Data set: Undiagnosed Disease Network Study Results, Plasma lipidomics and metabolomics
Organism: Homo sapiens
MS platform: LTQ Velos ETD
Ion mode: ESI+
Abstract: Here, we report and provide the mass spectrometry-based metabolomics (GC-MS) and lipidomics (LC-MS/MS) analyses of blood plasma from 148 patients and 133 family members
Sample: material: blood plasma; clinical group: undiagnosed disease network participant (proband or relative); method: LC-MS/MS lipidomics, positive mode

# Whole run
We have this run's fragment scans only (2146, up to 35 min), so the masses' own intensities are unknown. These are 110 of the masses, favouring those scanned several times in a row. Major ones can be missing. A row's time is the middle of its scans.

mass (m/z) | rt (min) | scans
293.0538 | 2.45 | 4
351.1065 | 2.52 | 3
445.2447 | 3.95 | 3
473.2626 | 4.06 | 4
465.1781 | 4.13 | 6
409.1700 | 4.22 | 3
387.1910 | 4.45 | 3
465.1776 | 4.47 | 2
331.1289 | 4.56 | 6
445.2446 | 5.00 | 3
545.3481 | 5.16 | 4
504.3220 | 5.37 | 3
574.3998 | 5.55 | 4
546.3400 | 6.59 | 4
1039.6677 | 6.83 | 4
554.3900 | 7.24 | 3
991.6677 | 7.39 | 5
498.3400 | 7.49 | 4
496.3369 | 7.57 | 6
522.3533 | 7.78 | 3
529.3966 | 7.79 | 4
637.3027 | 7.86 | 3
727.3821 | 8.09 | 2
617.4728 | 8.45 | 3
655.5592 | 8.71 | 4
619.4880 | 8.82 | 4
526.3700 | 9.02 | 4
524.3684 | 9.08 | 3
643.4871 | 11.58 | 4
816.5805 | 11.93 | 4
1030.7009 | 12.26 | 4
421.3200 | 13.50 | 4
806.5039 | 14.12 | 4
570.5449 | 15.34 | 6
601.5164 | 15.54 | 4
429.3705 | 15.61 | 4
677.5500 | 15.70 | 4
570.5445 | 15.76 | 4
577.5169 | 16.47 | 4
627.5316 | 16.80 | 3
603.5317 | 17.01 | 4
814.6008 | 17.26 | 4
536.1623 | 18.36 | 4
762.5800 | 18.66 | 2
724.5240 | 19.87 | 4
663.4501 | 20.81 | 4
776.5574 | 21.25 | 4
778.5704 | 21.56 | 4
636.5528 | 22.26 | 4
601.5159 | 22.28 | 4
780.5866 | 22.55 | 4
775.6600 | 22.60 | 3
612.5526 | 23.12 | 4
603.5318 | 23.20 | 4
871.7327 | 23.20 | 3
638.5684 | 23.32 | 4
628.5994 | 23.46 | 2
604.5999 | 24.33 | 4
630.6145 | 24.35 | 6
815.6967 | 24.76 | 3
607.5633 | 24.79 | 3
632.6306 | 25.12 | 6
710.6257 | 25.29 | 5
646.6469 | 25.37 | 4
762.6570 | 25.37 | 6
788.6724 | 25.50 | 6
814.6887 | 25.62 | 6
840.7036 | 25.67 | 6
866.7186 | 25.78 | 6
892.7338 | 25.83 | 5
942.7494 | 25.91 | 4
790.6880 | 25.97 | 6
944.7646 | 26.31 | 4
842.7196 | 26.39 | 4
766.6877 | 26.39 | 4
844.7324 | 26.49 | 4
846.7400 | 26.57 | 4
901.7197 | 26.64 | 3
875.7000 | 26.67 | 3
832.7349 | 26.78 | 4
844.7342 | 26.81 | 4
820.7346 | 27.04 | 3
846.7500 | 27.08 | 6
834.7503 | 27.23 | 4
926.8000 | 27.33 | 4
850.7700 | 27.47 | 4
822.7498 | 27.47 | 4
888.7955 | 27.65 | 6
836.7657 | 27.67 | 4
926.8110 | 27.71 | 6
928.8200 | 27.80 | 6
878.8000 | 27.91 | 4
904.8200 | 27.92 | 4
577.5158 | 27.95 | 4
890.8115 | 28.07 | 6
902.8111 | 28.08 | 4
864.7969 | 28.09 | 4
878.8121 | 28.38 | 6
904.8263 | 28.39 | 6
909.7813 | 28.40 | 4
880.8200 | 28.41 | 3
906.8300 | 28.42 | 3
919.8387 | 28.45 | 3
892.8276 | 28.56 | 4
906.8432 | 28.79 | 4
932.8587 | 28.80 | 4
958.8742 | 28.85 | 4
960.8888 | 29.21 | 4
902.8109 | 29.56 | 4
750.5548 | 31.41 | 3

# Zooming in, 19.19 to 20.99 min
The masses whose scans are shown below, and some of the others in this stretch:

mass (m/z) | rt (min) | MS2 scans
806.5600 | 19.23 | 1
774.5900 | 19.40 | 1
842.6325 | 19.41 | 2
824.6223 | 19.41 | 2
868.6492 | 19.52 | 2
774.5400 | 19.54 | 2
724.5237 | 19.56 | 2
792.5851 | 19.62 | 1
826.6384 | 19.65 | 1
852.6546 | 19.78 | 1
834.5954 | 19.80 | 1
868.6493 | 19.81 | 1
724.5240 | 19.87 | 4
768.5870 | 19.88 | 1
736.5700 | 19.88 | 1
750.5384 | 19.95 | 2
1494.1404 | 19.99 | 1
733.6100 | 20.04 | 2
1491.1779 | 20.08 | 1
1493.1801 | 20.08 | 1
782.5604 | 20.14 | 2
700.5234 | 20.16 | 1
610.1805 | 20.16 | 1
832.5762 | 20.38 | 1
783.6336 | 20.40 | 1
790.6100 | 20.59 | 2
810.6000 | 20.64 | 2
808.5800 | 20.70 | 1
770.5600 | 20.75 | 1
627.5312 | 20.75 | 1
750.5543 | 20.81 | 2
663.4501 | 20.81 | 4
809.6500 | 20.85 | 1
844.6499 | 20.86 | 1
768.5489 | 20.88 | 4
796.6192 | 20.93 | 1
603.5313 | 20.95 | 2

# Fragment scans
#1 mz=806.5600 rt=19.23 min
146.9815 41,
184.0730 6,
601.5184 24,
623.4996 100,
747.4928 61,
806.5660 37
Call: Probably PC 36:3, C44H82NO8P, as [M+Na]+.
Fragment ions: 146.9815: C2H5NaO4P+; 601.5184: C39H69O4+; 747.4928: C41H73NaO8P+ loss of C3H9N; 806.5660: C44H82NNaO8P+ (precursor)

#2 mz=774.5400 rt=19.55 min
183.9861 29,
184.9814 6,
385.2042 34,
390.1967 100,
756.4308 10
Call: Ion formula C45H77NO7P+; adduct and structure open. Class: Glycerophospholipids. A better scan would help confirm this.
Fragment ions: 385.2042: C26H27NO2+•

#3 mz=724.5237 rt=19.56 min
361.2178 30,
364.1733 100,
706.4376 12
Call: Ion formula C41H75NO7P+; adduct and structure open. A better scan would help confirm this.

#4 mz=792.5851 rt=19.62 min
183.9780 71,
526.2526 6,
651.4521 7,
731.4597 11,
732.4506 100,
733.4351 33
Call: Tentative composition C46H83NO7P+. A better scan would help confirm this. Some main peaks are unassigned, so the spectrum may be mixed.

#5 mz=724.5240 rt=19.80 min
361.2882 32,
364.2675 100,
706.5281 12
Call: Tentative composition C41H75NO7P+.

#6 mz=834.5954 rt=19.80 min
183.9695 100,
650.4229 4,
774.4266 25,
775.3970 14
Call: Tentative composition C48H85NO8P+. A better scan would help confirm this. Some main peaks are unassigned, so the spectrum may be mixed.

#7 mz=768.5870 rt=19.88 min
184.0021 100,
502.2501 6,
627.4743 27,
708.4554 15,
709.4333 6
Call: Tentative composition C44H83NO7P+. A better scan would help confirm this.
Fragment ions: 627.4743: C36H68O6P+

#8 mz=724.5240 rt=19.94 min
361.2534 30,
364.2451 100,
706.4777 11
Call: Tentative composition C41H75NO7P+. A better scan would help confirm this.

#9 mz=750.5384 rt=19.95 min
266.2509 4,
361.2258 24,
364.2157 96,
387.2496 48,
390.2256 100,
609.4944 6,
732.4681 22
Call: Tentative composition C43H77NO7P+.

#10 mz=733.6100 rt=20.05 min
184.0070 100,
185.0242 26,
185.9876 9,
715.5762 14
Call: Tentative composition C41H84N2O6P+. The selected precursor is its M+2 isotope peak.

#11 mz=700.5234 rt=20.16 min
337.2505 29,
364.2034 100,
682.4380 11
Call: Probably PE 34:1, C39H76NO8P, as [M+H-H2O]+. A better scan would help confirm this.

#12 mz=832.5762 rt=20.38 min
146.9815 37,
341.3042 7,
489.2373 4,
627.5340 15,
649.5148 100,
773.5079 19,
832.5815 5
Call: Tentatively the lipid PC 38:4 (C46H84NO8P, [M+Na]+).
Fragment ions: 146.9815: C2H5NaO4P+; 341.3042: C21H41O3+; 489.2373: C25H39NaO6P+; 627.5340: C41H71O4+; 773.5079: C43H75NaO8P+ loss of C3H9N; 832.5815: C46H84NNaO8P+ (precursor)

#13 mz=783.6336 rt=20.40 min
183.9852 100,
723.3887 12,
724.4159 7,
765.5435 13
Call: Tentative composition C45H88N2O6P+. A better scan would help confirm this. Some main peaks are unassigned, so the spectrum may be mixed.

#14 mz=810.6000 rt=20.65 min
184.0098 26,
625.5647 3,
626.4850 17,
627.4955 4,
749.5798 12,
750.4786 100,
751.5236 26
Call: Tentative composition C46H85NO8P+. A better scan would help confirm this. Some main peaks are unassigned, so the spectrum may be mixed.

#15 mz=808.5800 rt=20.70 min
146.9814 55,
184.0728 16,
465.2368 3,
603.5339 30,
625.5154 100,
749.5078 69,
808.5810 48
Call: Tentative composition C44H84NNaO8P+. Class: Glycerophospholipids.
Fragment ions: 146.9814: C2H5NaO4P+; 603.5339: C39H71O4+; 749.5078: C41H75NaO8P+ loss of C3H9N; 808.5810: C44H84NNaO8P+ (precursor)

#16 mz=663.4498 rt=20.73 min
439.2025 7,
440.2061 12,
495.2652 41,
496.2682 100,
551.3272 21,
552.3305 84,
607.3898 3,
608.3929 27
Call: [M+H]+ of C42H63O4P, probably Tris(2,4-di-tert-butylphenyl)phosphate, CC(C)(C)c1ccc(OP(=O)(Oc2ccc(C(C)(C)C)cc2C(C)(C)C)Oc2ccc(C(C)(C)C)cc2C(C)(C)C)c(C(C)(C)C)c1. Some main peaks are unassigned, so the spectrum may be mixed.

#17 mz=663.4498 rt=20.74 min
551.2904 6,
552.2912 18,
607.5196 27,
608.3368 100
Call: Ion formula C42H64O4P+; adduct and structure open. A better scan would help confirm this. Some main peaks are unassigned, so the spectrum may be mixed.

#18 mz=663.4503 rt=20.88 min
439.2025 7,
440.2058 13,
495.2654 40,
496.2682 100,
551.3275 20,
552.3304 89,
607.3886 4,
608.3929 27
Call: [M+H]+ of C42H63O4P, probably Tris(2,4-di-tert-butylphenyl)phosphate, CC(C)(C)c1ccc(OP(=O)(Oc2ccc(C(C)(C)C)cc2C(C)(C)C)Oc2ccc(C(C)(C)C)cc2C(C)(C)C)c(C(C)(C)C)c1. Some main peaks are unassigned, so the spectrum may be mixed.

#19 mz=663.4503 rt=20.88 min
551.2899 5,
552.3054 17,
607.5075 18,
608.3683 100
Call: Ion formula C42H64O4P+; adduct and structure open. A better scan would help confirm this. Some main peaks are unassigned, so the spectrum may be mixed.

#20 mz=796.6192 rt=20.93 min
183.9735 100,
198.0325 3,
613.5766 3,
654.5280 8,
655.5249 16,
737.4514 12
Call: Tentative composition C46H87NO7P+. A better scan would help confirm this. Some main peaks are unassigned, so the spectrum may be mixed.

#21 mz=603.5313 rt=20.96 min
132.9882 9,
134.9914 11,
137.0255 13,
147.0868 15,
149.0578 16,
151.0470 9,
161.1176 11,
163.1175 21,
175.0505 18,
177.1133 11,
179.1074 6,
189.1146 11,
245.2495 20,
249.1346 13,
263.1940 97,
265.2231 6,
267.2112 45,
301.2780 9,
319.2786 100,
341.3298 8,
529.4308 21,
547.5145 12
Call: Ion formula C39H71O4+; adduct and structure open. A better scan would help confirm this. Some main peaks are unassigned, so the spectrum may be mixed.

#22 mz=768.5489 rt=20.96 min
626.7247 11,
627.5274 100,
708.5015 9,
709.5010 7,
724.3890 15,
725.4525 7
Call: Tentative composition C43H79NO8P+. Class: Glycerophospholipids.

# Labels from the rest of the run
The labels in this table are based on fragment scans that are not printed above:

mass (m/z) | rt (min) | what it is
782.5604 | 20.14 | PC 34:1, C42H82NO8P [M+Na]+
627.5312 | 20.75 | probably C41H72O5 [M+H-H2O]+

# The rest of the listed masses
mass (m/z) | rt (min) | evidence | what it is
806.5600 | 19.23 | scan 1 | likely PC 36:3, C44H82NO8P [M+Na]+
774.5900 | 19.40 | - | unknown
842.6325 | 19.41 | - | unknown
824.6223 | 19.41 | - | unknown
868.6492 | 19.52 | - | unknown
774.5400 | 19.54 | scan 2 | probably C45H77NO7P+
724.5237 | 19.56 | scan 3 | probably C41H75NO7P+
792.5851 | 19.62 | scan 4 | tentatively C46H83NO7P+ (the spectrum may be mixed)
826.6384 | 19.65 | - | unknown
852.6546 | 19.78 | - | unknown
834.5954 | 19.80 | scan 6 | tentatively C48H85NO8P+ (the spectrum may be mixed)
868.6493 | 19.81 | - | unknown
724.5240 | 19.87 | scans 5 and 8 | tentatively C41H75NO7P+
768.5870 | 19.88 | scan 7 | tentatively C44H83NO7P+
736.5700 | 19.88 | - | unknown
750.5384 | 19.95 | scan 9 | tentatively C43H77NO7P+
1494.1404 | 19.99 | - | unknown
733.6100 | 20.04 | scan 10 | perhaps an isotope peak of C41H84N2O6P+
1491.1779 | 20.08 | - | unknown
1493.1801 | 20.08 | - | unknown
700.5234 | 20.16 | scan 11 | likely PE 34:1, C39H76NO8P [M+H-H2O]+
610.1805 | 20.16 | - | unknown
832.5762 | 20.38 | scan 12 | tentatively PC 38:4, C46H84NO8P [M+Na]+
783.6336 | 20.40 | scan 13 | tentatively C45H88N2O6P+ (the spectrum may be mixed)
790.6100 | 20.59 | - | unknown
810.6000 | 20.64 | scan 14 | tentatively C46H85NO8P+ (the spectrum may be mixed)
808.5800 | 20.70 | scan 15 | tentatively C44H84NNaO8P+
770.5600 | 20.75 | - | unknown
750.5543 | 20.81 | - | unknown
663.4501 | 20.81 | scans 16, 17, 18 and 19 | likely Tris(2,4-di-tert-butylphenyl)phosphate, C42H63O4P [M+H]+ (the spectrum may be mixed), usually a lab contaminant
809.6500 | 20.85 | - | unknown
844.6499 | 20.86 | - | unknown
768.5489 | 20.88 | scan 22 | tentatively C43H79NO8P+
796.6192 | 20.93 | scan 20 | tentatively C46H87NO7P+ (the spectrum may be mixed)
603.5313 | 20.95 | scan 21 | probably C39H71O4+ (the spectrum may be mixed)